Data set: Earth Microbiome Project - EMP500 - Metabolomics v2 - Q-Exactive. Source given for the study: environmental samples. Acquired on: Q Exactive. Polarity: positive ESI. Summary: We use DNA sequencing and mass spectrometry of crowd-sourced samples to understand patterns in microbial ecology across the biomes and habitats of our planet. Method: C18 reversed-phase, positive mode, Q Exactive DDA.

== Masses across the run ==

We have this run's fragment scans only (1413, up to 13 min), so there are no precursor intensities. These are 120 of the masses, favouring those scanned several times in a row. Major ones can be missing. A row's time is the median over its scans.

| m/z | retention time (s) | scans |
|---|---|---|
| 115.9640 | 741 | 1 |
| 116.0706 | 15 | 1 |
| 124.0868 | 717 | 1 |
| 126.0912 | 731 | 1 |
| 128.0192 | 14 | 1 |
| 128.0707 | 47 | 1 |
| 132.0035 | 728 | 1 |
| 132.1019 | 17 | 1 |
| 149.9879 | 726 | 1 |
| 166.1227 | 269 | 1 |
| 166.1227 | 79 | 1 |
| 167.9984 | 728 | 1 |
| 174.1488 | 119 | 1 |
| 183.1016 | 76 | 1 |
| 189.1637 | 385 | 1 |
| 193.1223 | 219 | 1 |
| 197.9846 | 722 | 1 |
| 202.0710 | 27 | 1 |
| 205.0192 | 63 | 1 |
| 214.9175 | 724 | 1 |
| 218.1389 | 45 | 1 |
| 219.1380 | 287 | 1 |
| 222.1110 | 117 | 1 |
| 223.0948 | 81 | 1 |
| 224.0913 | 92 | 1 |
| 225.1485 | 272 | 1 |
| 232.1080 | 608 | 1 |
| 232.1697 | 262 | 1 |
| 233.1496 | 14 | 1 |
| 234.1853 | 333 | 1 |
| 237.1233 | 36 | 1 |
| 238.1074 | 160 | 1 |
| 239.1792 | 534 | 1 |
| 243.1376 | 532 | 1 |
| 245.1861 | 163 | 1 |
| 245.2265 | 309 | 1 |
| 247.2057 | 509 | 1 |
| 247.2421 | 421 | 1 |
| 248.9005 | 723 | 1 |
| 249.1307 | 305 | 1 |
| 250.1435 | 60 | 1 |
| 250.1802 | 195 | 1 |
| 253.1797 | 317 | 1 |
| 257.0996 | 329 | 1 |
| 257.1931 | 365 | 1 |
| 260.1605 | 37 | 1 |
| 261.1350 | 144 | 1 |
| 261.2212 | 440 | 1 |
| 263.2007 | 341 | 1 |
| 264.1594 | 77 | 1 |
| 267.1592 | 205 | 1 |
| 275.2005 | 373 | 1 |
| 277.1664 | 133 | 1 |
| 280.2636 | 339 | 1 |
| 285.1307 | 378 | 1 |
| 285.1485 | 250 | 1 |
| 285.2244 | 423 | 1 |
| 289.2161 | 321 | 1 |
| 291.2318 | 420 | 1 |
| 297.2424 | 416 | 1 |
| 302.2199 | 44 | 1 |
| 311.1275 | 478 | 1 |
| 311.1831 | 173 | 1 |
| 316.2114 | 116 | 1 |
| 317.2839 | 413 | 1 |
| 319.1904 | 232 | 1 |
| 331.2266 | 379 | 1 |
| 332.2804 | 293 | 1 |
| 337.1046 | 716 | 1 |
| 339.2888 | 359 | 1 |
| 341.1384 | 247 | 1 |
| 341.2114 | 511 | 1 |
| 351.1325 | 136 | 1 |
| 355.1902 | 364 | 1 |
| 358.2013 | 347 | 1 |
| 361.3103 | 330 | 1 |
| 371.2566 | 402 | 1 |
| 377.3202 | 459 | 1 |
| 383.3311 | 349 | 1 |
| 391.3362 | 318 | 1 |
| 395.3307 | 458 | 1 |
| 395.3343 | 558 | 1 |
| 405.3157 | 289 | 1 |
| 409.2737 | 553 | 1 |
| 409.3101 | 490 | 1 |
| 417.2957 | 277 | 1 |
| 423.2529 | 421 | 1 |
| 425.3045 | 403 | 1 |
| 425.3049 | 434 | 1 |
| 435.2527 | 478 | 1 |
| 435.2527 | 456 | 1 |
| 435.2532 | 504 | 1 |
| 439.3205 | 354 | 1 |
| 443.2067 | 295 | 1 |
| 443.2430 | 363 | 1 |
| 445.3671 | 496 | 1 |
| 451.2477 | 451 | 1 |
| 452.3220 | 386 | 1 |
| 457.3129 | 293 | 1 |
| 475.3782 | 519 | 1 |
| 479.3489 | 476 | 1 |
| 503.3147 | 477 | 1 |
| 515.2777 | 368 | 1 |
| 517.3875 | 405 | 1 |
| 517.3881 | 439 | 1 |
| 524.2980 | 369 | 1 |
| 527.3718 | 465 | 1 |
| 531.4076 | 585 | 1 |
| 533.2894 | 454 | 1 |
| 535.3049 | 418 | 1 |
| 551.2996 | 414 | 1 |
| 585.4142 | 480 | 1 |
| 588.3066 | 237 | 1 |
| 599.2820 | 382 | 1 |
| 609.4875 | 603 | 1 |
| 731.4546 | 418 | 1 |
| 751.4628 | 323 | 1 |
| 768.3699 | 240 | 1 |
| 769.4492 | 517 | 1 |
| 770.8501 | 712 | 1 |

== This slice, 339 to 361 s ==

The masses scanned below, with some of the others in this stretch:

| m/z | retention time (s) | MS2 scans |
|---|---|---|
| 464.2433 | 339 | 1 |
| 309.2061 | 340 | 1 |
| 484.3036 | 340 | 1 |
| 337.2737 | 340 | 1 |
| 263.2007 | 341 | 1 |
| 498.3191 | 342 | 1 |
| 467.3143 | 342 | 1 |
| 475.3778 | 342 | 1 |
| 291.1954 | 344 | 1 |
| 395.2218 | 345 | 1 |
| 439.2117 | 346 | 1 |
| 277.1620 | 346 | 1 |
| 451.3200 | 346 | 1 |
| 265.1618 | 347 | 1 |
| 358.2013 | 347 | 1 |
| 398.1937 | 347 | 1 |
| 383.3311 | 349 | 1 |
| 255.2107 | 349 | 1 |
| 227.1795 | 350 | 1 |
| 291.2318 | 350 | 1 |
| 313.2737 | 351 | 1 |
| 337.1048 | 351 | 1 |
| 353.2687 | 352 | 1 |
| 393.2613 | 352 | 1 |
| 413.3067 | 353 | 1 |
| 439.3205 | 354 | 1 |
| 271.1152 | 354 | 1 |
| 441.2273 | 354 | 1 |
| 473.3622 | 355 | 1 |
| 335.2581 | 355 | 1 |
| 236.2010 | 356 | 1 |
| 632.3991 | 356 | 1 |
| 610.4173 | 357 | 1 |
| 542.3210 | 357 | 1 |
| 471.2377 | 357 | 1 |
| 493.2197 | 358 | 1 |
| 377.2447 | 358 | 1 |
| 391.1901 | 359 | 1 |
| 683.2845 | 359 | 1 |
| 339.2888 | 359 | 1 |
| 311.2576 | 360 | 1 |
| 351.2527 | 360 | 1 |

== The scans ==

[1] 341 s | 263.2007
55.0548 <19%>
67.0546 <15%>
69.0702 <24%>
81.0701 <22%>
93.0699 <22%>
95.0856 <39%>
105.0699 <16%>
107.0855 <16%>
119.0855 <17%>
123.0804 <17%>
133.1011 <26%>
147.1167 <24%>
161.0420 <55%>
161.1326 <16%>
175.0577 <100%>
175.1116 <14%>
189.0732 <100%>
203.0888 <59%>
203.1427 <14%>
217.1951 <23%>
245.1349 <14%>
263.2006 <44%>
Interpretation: Best ion formula, uncertain: C17H27O2+.
Assigned peaks: 55.0548 = C4H7+ | 67.0546 = C5H7+ (loss of C12H20O2) | 69.0702 = C5H9+ (loss of C12H18O2) | 81.0701 = C6H9+ (loss of C11H18O2) | 93.0699 = C7H9+ (loss of C10H18O2) | 95.0856 = C7H11+ (loss of C10H16O2) | 105.0699 = C8H9+ (loss of C9H18O2) | 107.0855 = C8H11+ (loss of C9H16O2) | 119.0855 = C9H11+ (loss of C8H16O2) | 123.0804 = C8H11O+ (loss of C9H16O) | 161.1326 = C12H17+ (loss of C5H10O2) | 175.1116 = C12H15O+ (loss of C5H12O) | 203.1427 = C14H19O+ (loss of C3H8O) | 217.1951 = C16H25+ (loss of CH2O2) | 263.2006 = precursor

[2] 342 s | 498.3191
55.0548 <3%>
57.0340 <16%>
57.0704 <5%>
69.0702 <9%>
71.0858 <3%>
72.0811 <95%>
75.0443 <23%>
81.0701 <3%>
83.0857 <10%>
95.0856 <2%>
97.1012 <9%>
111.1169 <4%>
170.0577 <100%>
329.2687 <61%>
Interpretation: Best ion formula, uncertain: C23H49NO8P+. Another ion of the same compound would help confirm this.
Assigned peaks: 57.0340 = C3H5O+ | 57.0704 = C4H9+ | 69.0702 = C5H9+ | 72.0811 = C4H10N+ | 75.0443 = C3H7O2+ | 83.0857 = C6H11+ | 97.1012 = C7H13+ | 111.1169 = C8H15+ | 170.0577 = C4H13NO4P+ | 329.2687 = C19H37O4+ (loss of C4H12NO4P)

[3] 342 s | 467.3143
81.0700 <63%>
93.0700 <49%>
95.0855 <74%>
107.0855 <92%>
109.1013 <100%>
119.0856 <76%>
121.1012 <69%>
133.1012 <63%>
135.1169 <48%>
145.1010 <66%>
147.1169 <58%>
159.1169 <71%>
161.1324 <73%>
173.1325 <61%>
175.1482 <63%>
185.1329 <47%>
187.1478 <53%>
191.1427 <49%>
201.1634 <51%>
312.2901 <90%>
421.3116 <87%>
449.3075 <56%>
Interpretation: The ion is C30H43O4+.
Assigned peaks: 81.0700 = C6H9+ | 93.0700 = C7H9+ | 95.0855 = C7H11+ | 107.0855 = C8H11+ | 109.1013 = C8H13+ | 119.0856 = C9H11+ | 161.1324 = C12H17+ | 173.1325 = C13H17+ | 175.1482 = C13H19+ | 185.1329 = C14H17+ | 187.1478 = C14H19+ | 191.1427 = C13H19O+ | 201.1634 = C15H21+

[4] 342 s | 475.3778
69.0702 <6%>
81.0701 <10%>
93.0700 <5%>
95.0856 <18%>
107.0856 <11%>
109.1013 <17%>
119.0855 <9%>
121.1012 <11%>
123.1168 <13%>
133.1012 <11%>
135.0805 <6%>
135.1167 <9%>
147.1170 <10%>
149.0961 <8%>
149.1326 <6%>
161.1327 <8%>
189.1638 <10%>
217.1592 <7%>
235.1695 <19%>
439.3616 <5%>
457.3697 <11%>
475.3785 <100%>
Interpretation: The ion is C30H51O4+.
Assigned peaks: 69.0702 = C5H9+ | 81.0701 = C6H9+ | 93.0700 = C7H9+ | 95.0856 = C7H11+ | 107.0856 = C8H11+ | 109.1013 = C8H13+ | 119.0855 = C9H11+ | 123.1168 = C9H15+ | 135.0805 = C9H11O+ | 149.0961 = C10H13O+ | 149.1326 = C11H17+ | 161.1327 = C12H17+ | 189.1638 = C14H21+ | 217.1592 = C15H21O+ | 235.1695 = C15H23O2+ | 475.3785 = precursor

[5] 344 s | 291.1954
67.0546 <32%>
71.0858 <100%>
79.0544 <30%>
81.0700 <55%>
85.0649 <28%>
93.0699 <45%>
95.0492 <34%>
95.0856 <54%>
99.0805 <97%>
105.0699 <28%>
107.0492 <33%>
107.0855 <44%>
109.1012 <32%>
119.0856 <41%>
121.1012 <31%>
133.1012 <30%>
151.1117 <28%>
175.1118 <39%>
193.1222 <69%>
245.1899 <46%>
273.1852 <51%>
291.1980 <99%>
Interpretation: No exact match. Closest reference: FA 18:3;O ([M+H-H2O]+ 277.2162), shifted by +13.9793 (+O -H2). Ion formula C18H27O3+. Suggests CH2 oxidized to a carbonyl. Treat the relationship as a lead only.
Assigned peaks: 67.0546 = C5H7+ | 71.0858 = C5H11+ | 79.0544 = C6H7+ | 81.0700 = C6H9+ | 85.0649 = C5H9O+ | 93.0699 = C7H9+ (loss of C11H18O3) | 95.0492 = C6H7O+ (loss of C12H20O2) | 95.0856 = C7H11+ (loss of C11H16O3) | 99.0805 = C6H11O+ (loss of C12H16O2) | 105.0699 = C8H9+ (loss of C10H18O3) | 107.0492 = C7H7O+ (loss of C11H20O2) | 107.0855 = C8H11+ (loss of C10H16O3) | 109.1012 = C8H13+ (loss of C10H14O3) | 119.0856 = C9H11+ (loss of C9H16O3) | 151.1117 = C10H15O+ (loss of C8H12O2) | 175.1118 = C12H15O+ (loss of C6H12O2) | 193.1222 = C12H17O2+ (loss of C6H10O) | 273.1852 = C18H25O2+ (loss of H2O) | 291.1980 = precursor

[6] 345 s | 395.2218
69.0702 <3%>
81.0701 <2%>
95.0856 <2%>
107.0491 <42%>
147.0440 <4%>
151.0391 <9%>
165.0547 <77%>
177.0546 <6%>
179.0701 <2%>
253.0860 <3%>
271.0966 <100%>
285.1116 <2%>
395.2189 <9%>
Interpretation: The ion is C25H31O4+. Likely class: Linear 1,3-diarylpropanoids.
Assigned peaks: 107.0491 = C7H7O+ | 147.0440 = C9H7O2+ | 151.0391 = C8H7O3+ | 165.0547 = C9H9O3+ | 177.0546 = C10H9O3+ | 271.0966 = C16H15O4+ (loss of C9H16) | 395.2189 = precursor

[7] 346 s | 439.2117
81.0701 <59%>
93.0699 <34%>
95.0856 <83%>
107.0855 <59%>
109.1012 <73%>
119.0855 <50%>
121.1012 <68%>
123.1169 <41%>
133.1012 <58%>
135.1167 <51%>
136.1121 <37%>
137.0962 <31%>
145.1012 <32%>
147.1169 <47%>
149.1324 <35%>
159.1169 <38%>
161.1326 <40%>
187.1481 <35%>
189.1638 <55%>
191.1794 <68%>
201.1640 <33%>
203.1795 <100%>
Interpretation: Best ion formula, uncertain: C26H31O6+.
Assigned peaks: 81.0701 = C6H9+ | 93.0699 = C7H9+ | 95.0856 = C7H11+ | 107.0855 = C8H11+ | 109.1012 = C8H13+ | 119.0855 = C9H11+ | 123.1169 = C9H15+ | 137.0962 = C9H13O+ | 149.1324 = C11H17+ | 161.1326 = C12H17+ | 187.1481 = C14H19+ | 189.1638 = C14H21+ | 191.1794 = C14H23+ | 201.1640 = C15H21+ | 203.1795 = C15H23+

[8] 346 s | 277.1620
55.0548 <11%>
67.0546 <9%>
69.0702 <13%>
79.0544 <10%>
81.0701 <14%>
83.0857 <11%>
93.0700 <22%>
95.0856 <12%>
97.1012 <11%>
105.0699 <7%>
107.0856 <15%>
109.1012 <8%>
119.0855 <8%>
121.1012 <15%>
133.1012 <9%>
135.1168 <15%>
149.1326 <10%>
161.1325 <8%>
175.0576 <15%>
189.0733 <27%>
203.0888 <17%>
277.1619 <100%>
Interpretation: Best ion formula, uncertain: C17H25OS+.
Assigned peaks: 55.0548 = C4H7+ | 67.0546 = C5H7+ | 69.0702 = C5H9+ | 79.0544 = C6H7+ (loss of C11H18OS) | 81.0701 = C6H9+ (loss of C11H16OS) | 83.0857 = C6H11+ (loss of C11H14OS) | 93.0700 = C7H9+ (loss of C10H16OS) | 95.0856 = C7H11+ (loss of C10H14OS) | 97.1012 = C7H13+ (loss of C10H12OS) | 105.0699 = C8H9+ (loss of C9H16OS) | 107.0856 = C8H11+ (loss of C9H14OS) | 109.1012 = C8H13+ (loss of C9H12OS) | 119.0855 = C9H11+ (loss of C8H14OS) | 149.1326 = C11H17+ (loss of C6H8OS) | 161.1325 = C12H17+ (loss of C5H8OS) | 175.0576 = C11H11S+ (loss of C6H14O) | 189.0733 = C12H13S+ (loss of C5H12O) | 203.0888 = C13H15S+ (loss of C4H10O) | 277.1619 = precursor

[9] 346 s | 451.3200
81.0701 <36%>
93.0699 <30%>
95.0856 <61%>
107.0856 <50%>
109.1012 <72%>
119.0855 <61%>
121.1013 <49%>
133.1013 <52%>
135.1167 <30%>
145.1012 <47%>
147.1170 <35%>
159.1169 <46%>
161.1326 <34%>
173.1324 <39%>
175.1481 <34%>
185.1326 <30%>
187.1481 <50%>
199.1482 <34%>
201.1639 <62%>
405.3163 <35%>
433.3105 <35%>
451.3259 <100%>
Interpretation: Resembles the [M+H]+ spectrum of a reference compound (CC(=CCCC(C)C1CCC2(C)C3=CCC4C(C)(C)C(=O)CCC4(C)C3CCC12C)C(=O)O, m/z 455.3520); the precursor differs by -H4. So [M+H]+ of C30H42O3. Most simply four fewer hydrogens (two more double bonds or rings), position undetermined. The scaffold is a hypothesis.
Assigned peaks: 81.0701 = C6H9+ | 93.0699 = C7H9+ | 95.0856 = C7H11+ | 107.0856 = C8H11+ | 109.1012 = C8H13+ | 119.0855 = C9H11+ | 161.1326 = C12H17+ | 173.1324 = C13H17+ | 175.1481 = C13H19+ | 185.1326 = C14H17+ | 187.1481 = C14H19+ | 199.1482 = C15H19+ | 201.1639 = C15H21+ | 433.3105 = C30H41O2+ (loss of H2O) | 451.3259 = precursor

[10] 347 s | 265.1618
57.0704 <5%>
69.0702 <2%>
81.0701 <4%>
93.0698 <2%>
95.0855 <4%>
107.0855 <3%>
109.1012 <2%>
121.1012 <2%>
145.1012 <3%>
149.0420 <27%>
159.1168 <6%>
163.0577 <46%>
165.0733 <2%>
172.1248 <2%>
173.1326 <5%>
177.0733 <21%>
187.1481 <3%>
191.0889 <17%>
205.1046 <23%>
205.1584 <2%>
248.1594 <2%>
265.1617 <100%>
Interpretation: Best ion formula, uncertain: C16H25OS+.
Assigned peaks: 57.0704 = C4H9+ | 69.0702 = C5H9+ (loss of C11H16OS) | 81.0701 = C6H9+ (loss of C10H16OS) | 93.0698 = C7H9+ (loss of C9H16OS) | 95.0855 = C7H11+ (loss of C9H14OS) | 107.0855 = C8H11+ (loss of C8H14OS) | 109.1012 = C8H13+ (loss of C8H12OS) | 149.0420 = C9H9S+ (loss of C7H16O) | 163.0577 = C10H11S+ (loss of C6H14O) | 165.0733 = C10H13S+ (loss of C6H12O) | 173.1326 = C13H17+ (loss of C3H8OS) | 177.0733 = C11H13S+ (loss of C5H12O) | 187.1481 = C14H19+ (loss of C2H6OS) | 191.0889 = C12H15S+ (loss of C4H10O) | 205.1046 = C13H17S+ (loss of C3H8O) | 205.1584 = C14H21O+ (loss of C2H4S) | 265.1617 = precursor

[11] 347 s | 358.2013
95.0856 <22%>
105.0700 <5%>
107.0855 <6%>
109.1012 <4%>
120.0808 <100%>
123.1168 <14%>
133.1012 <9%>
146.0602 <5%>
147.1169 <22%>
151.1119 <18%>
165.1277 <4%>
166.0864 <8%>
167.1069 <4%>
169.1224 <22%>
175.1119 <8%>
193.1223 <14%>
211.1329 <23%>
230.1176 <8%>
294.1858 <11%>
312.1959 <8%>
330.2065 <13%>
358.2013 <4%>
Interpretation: The ion is C21H28NO4+. Likely class: Carboxylic acids and derivatives.
Assigned peaks: 95.0856 = C7H11+ | 105.0700 = C8H9+ | 107.0855 = C8H11+ | 109.1012 = C8H13+ | 120.0808 = C8H10N+ | 123.1168 = C9H15+ | 146.0602 = C9H8NO+ | 151.1119 = C10H15O+ | 165.1277 = C11H17O+ (loss of C10H11NO3) | 166.0864 = C9H12NO2+ (loss of C12H16O2) | 167.1069 = C10H15O2+ (loss of C11H13NO2) | 169.1224 = C10H17O2+ (loss of C11H11NO2) | 175.1119 = C12H15O+ (loss of C9H13NO3) | 193.1223 = C12H17O2+ (loss of C9H11NO2) | 211.1329 = C12H19O3+ (loss of C9H9NO) | 230.1176 = C14H16NO2+ (loss of C7H12O2) | 294.1858 = C20H24NO+ (loss of CH2O2 + H2O) | 312.1959 = C20H26NO2+ (loss of CH2O2) | 330.2065 = C20H28NO3+ (loss of CO) | 358.2013 = precursor

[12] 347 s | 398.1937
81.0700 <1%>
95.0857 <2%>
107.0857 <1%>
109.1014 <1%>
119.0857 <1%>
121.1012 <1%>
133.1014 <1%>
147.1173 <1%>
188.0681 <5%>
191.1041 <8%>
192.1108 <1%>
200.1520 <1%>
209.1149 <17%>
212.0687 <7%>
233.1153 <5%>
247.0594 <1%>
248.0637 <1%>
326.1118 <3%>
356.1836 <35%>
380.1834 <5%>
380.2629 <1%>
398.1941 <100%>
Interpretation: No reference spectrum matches. Formula candidates: C21H29NNaO5+, score 0.49. Losses from the precursor: H2O to 380.1834, C2H2O to 356.1836.

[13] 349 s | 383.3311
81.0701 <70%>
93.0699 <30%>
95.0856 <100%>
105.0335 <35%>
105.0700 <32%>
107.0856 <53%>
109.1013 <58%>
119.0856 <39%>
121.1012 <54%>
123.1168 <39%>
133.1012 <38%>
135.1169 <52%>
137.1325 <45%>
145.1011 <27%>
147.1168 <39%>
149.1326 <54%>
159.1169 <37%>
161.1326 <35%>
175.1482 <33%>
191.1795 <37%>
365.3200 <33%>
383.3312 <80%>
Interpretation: The ion is C27H43O+.
Assigned peaks: 81.0701 = C6H9+ | 93.0699 = C7H9+ | 95.0856 = C7H11+ | 105.0335 = C7H5O+ | 105.0700 = C8H9+ | 107.0856 = C8H11+ | 109.1013 = C8H13+ | 119.0856 = C9H11+ | 123.1168 = C9H15+ | 137.1325 = C10H17+ | 149.1326 = C11H17+ | 161.1326 = C12H17+ | 175.1482 = C13H19+ | 191.1795 = C14H23+ (loss of C13H20O) | 365.3200 = C27H41+ (loss of H2O) | 383.3312 = precursor

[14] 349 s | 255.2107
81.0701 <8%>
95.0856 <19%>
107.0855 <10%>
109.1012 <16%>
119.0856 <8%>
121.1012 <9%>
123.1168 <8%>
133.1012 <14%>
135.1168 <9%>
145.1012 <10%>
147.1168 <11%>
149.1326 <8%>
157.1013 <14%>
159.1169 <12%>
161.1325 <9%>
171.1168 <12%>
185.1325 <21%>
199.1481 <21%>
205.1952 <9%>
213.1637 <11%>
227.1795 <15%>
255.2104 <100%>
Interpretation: The ion is C19H27+.
Assigned peaks: 81.0701 = C6H9+ (loss of C13H18) | 95.0856 = C7H11+ (loss of C12H16) | 107.0855 = C8H11+ (loss of C11H16) | 109.1012 = C8H13+ (loss of C11H14) | 119.0856 = C9H11+ (loss of C10H16) | 123.1168 = C9H15+ (loss of C10H12) | 149.1326 = C11H17+ (loss of C8H10) | 157.1013 = C12H13+ (loss of C7H14) | 161.1325 = C12H17+ (loss of C7H10) | 171.1168 = C13H15+ (loss of C6H12) | 185.1325 = C14H17+ (loss of C5H10) | 199.1481 = C15H19+ (loss of C4H8) | 205.1952 = C15H25+ (loss of C4H2) | 213.1637 = C16H21+ (loss of C3H6) | 227.1795 = C17H23+ (loss of C2H4) | 255.2104 = precursor

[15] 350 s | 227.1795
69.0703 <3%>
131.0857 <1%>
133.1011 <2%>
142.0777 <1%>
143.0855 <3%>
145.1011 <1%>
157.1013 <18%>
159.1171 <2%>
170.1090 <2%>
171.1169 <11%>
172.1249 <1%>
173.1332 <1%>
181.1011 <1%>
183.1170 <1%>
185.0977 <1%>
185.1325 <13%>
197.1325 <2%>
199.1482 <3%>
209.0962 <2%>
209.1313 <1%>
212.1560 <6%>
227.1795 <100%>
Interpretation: The ion is C17H23+.
Assigned peaks: 69.0703 = C5H9+ (loss of C12H14) | 131.0857 = C10H11+ (loss of C7H12) | 143.0855 = C11H11+ (loss of C6H12) | 157.1013 = C12H13+ (loss of C5H10) | 171.1169 = C13H15+ (loss of C4H8) | 173.1332 = C13H17+ (loss of C4H6) | 183.1170 = C14H15+ (loss of C3H8) | 185.1325 = C14H17+ (loss of C3H6) | 197.1325 = C15H17+ (loss of C2H6) | 199.1482 = C15H19+ (loss of C2H4) | 212.1560 = C16H20+• | 227.1795 = precursor

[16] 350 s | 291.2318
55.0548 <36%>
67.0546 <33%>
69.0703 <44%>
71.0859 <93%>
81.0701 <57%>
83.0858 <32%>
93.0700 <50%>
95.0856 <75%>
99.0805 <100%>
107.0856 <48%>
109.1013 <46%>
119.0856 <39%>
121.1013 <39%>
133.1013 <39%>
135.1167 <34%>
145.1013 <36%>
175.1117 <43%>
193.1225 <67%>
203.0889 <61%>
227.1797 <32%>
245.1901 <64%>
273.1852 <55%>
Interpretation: The ion is C19H31O2+.
Assigned peaks: 55.0548 = C4H7+ | 67.0546 = C5H7+ | 69.0703 = C5H9+ | 71.0859 = C5H11+ | 81.0701 = C6H9+ | 83.0858 = C6H11+ | 93.0700 = C7H9+ (loss of C12H22O2) | 95.0856 = C7H11+ (loss of C12H20O2) | 99.0805 = C6H11O+ (loss of C13H20O) | 107.0856 = C8H11+ (loss of C11H20O2) | 109.1013 = C8H13+ (loss of C11H18O2) | 119.0856 = C9H11+ (loss of C10H20O2) | 175.1117 = C12H15O+ (loss of C7H16O) | 193.1225 = C12H17O2+ (loss of C7H14) | 227.1797 = C17H23+ | 245.1901 = C17H25O+ (loss of C2H6O)

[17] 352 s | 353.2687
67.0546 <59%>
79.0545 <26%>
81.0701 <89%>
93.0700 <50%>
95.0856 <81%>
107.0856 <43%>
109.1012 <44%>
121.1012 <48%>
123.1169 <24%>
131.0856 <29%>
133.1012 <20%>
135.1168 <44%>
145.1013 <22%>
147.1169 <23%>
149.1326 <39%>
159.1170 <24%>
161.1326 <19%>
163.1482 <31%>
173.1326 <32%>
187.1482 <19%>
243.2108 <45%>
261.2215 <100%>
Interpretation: A weak lead: MG 18:3, C21H36O4, [M+H]+.
Assigned peaks: 67.0546 = C5H7+ | 79.0545 = C6H7+ | 81.0701 = C6H9+ | 93.0700 = C7H9+ | 95.0856 = C7H11+ | 107.0856 = C8H11+ | 109.1012 = C8H13+ | 123.1169 = C9H15+ | 131.0856 = C10H11+ | 149.1326 = C11H17+ | 161.1326 = C12H17+ (loss of C9H20O4) | 163.1482 = C12H19+ (loss of C9H18O4) | 173.1326 = C13H17+ | 187.1482 = C14H19+ | 243.2108 = C18H27+ | 261.2215 = C18H29O+ (loss of C3H8O3)

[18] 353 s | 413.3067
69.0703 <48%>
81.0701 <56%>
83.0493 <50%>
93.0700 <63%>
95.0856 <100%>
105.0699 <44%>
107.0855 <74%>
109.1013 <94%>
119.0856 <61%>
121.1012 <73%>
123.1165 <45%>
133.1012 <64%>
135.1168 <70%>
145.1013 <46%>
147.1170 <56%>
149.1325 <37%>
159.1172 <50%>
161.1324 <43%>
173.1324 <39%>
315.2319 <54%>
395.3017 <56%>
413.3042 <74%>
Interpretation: The ion is C27H41O3+. Likely class: Steroids and steroid derivatives.
Assigned peaks: 69.0703 = C5H9+ | 81.0701 = C6H9+ | 83.0493 = C5H7O+ | 93.0700 = C7H9+ | 95.0856 = C7H11+ | 105.0699 = C8H9+ | 107.0855 = C8H11+ | 109.1013 = C8H13+ | 119.0856 = C9H11+ | 123.1165 = C9H15+ | 149.1325 = C11H17+ | 161.1324 = C12H17+ | 173.1324 = C13H17+ | 315.2319 = C21H31O2+ (loss of C6H10O) | 413.3042 = precursor

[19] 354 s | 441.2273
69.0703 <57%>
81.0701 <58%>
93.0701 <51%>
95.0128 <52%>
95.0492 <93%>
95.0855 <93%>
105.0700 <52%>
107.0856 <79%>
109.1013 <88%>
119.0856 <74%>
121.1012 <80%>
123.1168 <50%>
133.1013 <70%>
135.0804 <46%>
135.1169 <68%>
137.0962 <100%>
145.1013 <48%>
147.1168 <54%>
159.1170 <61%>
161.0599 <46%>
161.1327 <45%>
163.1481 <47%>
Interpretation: Best ion formula, uncertain: C26H33O6+. Another ion of the same compound would help confirm this.
Assigned peaks: 69.0703 = C5H9+ | 81.0701 = C6H9+ | 93.0701 = C7H9+ | 95.0128 = C5H3O2+ | 95.0492 = C6H7O+ | 95.0855 = C7H11+ | 105.0700 = C8H9+ | 107.0856 = C8H11+ | 109.1013 = C8H13+ | 119.0856 = C9H11+ | 123.1168 = C9H15+ | 135.0804 = C9H11O+ | 137.0962 = C9H13O+ | 161.0599 = C10H9O2+ | 161.1327 = C12H17+ | 163.1481 = C12H19+

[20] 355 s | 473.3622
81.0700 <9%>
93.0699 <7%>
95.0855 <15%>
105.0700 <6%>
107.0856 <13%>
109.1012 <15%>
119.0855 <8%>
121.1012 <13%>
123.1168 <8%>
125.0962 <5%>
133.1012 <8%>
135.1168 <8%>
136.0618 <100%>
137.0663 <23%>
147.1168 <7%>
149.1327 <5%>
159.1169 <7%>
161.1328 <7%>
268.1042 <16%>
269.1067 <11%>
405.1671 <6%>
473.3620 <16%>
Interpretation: The ion is C30H49O4+. Much of the strong signal is not assigned to this ion.

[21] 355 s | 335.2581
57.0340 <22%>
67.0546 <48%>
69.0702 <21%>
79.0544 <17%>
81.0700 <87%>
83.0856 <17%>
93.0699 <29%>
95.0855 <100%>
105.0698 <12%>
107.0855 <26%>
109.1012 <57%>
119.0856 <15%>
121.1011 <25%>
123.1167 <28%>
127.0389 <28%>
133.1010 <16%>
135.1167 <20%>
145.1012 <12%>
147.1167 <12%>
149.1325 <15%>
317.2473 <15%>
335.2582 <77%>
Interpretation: Appears at about the same time as scan 17, and the two masses fit one molecule, C21H36O4, as [M+H]+ there and [M+H-H2O]+ here. That would make the ion C21H35O3+.
Assigned peaks: 57.0340 = C3H5O+ | 67.0546 = C5H7+ | 69.0702 = C5H9+ | 79.0544 = C6H7+ | 81.0700 = C6H9+ | 83.0856 = C6H11+ | 93.0699 = C7H9+ | 95.0855 = C7H11+ | 105.0698 = C8H9+ | 107.0855 = C8H11+ | 109.1012 = C8H13+ | 119.0856 = C9H11+ | 123.1167 = C9H15+ | 127.0389 = C6H7O3+ | 149.1325 = C11H17+ (loss of C10H18O3) | 317.2473 = C21H33O2+ (loss of H2O) | 335.2582 = precursor

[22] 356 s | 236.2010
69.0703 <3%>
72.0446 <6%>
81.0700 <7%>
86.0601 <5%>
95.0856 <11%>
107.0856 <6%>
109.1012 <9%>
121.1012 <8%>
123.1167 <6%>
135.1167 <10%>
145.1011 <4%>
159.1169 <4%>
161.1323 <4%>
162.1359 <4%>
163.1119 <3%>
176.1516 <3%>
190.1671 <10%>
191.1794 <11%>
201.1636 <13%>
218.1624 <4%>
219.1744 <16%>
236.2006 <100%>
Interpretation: Likely formula C15H25NO ([M+H]+, ion C15H26NO+).
Assigned peaks: 69.0703 = C5H9+ (loss of C10H17NO) | 72.0446 = C3H6NO+ (loss of C12H20) | 81.0700 = C6H9+ (loss of C9H17NO) | 86.0601 = C4H8NO+ (loss of C11H18) | 95.0856 = C7H11+ (loss of C8H15NO) | 107.0856 = C8H11+ (loss of C7H15NO) | 109.1012 = C8H13+ (loss of C7H13NO) | 123.1167 = C9H15+ (loss of C6H11NO) | 161.1323 = C12H17+ (loss of C3H9NO) | 163.1119 = C11H15O+ (loss of C4H11N) | 191.1794 = C14H23+ (loss of CH3NO) | 201.1636 = C15H21+ (loss of H2O + NH3) | 219.1744 = C15H23O+ (loss of NH3) | 236.2006 = precursor

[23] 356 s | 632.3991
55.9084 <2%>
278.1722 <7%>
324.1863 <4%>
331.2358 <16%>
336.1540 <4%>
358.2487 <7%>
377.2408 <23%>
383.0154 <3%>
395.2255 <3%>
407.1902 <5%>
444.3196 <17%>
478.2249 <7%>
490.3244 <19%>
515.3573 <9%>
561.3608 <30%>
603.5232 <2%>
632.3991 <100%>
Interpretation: Best ion formula, uncertain: C31H55N5NaO7+.
Assigned peaks: 278.1722 = C14H25NNaO3+ | 324.1863 = C25H24+• | 331.2358 = C18H32N2NaO2+ | 358.2487 = C21H32N3O2+ | 377.2408 = C19H34N2NaO4+ | 395.2255 = C17H32N4NaO5+ | 407.1902 = C17H28N4NaO6+ | 444.3196 = C24H43N3NaO3+ (loss of C7H12N2O4) | 515.3573 = C27H48N4NaO4+ (loss of C4H7NO3) | 561.3608 = C28H50N4NaO6+ (loss of C3H5NO) | 632.3991 = precursor

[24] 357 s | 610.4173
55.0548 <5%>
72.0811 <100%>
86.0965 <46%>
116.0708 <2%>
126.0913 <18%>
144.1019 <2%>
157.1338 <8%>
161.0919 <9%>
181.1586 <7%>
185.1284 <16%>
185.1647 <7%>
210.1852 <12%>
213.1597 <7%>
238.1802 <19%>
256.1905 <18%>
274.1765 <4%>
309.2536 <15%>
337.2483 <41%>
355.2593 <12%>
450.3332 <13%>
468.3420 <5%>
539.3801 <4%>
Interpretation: Likely formula C31H55N5O7 ([M+H]+, ion C31H56N5O7+). Likely class: Peptidomimetics.
Assigned peaks: 55.0548 = C4H7+ | 72.0811 = C4H10N+ | 86.0965 = C5H12N+ | 126.0913 = C7H12NO+ | 157.1338 = C8H17N2O+ | 161.0919 = C6H13N2O3+ | 181.1586 = C12H21O+ | 185.1284 = C9H17N2O2+ | 185.1647 = C10H21N2O+ | 210.1852 = C13H24NO+ | 213.1597 = C11H21N2O2+ | 238.1802 = C14H24NO2+ | 256.1905 = C14H26NO3+ | 309.2536 = C18H33N2O2+ | 337.2483 = C19H33N2O3+ | 355.2593 = C19H35N2O4+ | 450.3332 = C25H44N3O4+ (loss of C6H12N2O3) | 468.3420 = C25H46N3O5+ (loss of C6H10N2O2)

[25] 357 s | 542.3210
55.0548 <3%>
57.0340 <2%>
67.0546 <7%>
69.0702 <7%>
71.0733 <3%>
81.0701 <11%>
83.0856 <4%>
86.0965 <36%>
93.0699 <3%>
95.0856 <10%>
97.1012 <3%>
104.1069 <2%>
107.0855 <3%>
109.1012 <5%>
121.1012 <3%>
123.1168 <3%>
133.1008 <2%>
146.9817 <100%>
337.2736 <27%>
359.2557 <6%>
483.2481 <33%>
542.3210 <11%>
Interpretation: Likely formula C26H50NO7P ([M+Na]+, ion C26H50NNaO7P+). Likely class: Glycerophospholipids.
Assigned peaks: 67.0546 = C5H7+ | 69.0702 = C5H9+ | 81.0701 = C6H9+ | 83.0856 = C6H11+ | 86.0965 = C5H12N+ | 95.0856 = C7H11+ | 109.1012 = C8H13+ | 146.9817 = C2H5NaO4P+ | 337.2736 = C21H37O3+ | 359.2557 = C21H36NaO3+ (loss of C5H14NO4P) | 483.2481 = C23H41NaO7P+ (loss of C3H9N) | 542.3210 = precursor

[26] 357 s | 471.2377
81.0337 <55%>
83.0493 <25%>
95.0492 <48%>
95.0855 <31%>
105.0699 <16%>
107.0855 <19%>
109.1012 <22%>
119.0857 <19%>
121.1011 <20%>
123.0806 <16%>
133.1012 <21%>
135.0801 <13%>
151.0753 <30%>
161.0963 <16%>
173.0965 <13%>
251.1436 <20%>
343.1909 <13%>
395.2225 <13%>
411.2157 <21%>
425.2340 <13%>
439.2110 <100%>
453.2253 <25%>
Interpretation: The ion is C27H35O7+.
Assigned peaks: 81.0337 = C5H5O+ | 83.0493 = C5H7O+ | 95.0492 = C6H7O+ | 95.0855 = C7H11+ | 105.0699 = C8H9+ | 107.0855 = C8H11+ | 109.1012 = C8H13+ | 119.0857 = C9H11+ | 123.0806 = C8H11O+ | 135.0801 = C9H11O+ | 151.0753 = C9H11O2+ | 161.0963 = C11H13O+ | 173.0965 = C12H13O+ | 251.1436 = C18H19O+ | 343.1909 = C21H27O4+ (loss of C6H8O3) | 395.2225 = C25H31O4+ (loss of C2H4O3) | 411.2157 = C25H31O5+ (loss of C2H4O2) | 439.2110 = C26H31O6+ (loss of CH4O)

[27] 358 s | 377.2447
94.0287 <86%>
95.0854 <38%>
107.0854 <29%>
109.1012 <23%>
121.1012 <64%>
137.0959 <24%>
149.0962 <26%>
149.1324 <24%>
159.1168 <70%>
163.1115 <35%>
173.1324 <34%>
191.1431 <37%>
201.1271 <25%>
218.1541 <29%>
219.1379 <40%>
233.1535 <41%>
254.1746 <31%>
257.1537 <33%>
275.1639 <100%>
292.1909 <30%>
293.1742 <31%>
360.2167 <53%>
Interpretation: Best ion formula, uncertain: C24H34NaO2+. Another ion of the same compound would help confirm this.
Assigned peaks: 95.0854 = C7H11+ | 107.0854 = C8H11+ | 109.1012 = C8H13+ | 137.0959 = C9H13O+ | 149.0962 = C10H13O+ | 149.1324 = C11H17+ | 163.1115 = C11H15O+ | 173.1324 = C13H17+ | 191.1431 = C13H19O+ (loss of C11H15NaO) | 201.1271 = C14H17O+ (loss of C10H17NaO) | 219.1379 = C14H19O2+ (loss of C10H15Na) | 233.1535 = C15H21O2+ (loss of C9H13Na) | 257.1537 = C17H21O2+ (loss of C7H13Na)

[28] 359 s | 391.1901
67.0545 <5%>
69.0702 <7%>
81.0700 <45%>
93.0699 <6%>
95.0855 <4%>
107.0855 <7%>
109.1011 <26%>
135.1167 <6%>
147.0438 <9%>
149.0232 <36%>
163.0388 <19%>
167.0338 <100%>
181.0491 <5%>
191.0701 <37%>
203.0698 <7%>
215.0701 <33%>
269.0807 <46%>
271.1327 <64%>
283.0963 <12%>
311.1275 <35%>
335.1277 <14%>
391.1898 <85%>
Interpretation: Best ion formula, uncertain: C25H27O4+.
Assigned peaks: 67.0545 = C5H7+ | 69.0702 = C5H9+ | 81.0700 = C6H9+ | 93.0699 = C7H9+ | 95.0855 = C7H11+ | 107.0855 = C8H11+ | 109.1011 = C8H13+ | 147.0438 = C9H7O2+ | 149.0232 = C8H5O3+ | 163.0388 = C9H7O3+ | 167.0338 = C8H7O4+ | 181.0491 = C9H9O4+ | 191.0701 = C11H11O3+ | 203.0698 = C12H11O3+ (loss of C13H16O) | 215.0701 = C13H11O3+ (loss of C12H16O) | 269.0807 = C16H13O4+ (loss of C9H14) | 271.1327 = C17H19O3+ (loss of C8H8O) | 283.0963 = C17H15O4+ (loss of C8H12) | 311.1275 = C19H19O4+ (loss of C6H8) | 335.1277 = C21H19O4+ (loss of C4H8) | 391.1898 = precursor

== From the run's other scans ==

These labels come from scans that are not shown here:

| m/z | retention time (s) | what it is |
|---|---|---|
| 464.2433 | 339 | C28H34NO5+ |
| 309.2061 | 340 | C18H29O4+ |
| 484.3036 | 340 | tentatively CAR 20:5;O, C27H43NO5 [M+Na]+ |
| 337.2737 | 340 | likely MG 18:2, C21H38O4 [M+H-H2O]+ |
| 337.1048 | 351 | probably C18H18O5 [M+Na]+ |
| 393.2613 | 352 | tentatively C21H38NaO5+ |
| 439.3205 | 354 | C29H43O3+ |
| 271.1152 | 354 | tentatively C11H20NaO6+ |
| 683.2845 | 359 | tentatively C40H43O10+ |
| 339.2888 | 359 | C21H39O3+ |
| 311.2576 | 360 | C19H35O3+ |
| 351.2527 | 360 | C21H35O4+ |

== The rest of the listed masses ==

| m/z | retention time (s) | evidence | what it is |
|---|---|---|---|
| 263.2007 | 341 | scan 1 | tentatively C17H27O2+ |
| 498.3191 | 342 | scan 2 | tentatively C23H49NO8P+ |
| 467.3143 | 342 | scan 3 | C30H43O4+ |
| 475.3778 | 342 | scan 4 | C30H51O4+ |
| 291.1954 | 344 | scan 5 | C18H27O3+ |
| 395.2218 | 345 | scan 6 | C25H31O4+ |
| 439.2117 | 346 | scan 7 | tentatively C26H31O6+ |
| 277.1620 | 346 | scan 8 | tentatively C17H25OS+ |
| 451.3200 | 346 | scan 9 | probably C30H42O3 [M+H]+ |
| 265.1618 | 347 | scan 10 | tentatively C16H25OS+ |
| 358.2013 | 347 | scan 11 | C21H28NO4+ |
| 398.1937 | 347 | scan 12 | no label |
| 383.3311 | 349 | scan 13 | C27H43O+ |
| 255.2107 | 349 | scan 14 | C19H27+ |
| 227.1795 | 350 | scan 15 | C17H23+ |
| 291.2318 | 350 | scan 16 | C19H31O2+ |
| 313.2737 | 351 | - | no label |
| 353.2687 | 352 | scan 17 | tentatively MG 18:3, C21H36O4 [M+H]+ |
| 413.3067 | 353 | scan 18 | C27H41O3+ |
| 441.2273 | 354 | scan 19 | tentatively C26H33O6+ |
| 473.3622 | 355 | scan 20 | probably C30H49O4+ (the spectrum may be mixed) |
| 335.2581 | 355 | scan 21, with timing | probably [M+H-H2O]+ of the molecule that gives 353.2687 (tentatively MG 18:3) |
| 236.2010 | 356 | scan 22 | probably C15H25NO [M+H]+ |
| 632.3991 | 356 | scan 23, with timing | probably [M+Na]+ of the molecule that gives 610.4173 (C31H55N5O7) |
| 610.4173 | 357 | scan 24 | probably C31H55N5O7 [M+H]+ |
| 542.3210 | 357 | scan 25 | probably C26H50NO7P [M+Na]+ |
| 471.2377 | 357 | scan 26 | C27H35O7+ |
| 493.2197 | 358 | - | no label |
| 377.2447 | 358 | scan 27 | tentatively C24H34NaO2+ |
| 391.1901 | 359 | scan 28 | tentatively C25H27O4+ |

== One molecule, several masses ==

- At 352 s, 2 masses probably come from one molecule, tentatively MG 18:3 (C21H36O4): 353.2687 [M+H]+ and 335.2581 [M+H-H2O]+.
- At 357 s, 2 masses probably come from one molecule, C31H55N5O7: 610.4173 [M+H]+ and 632.3991 [M+Na]+.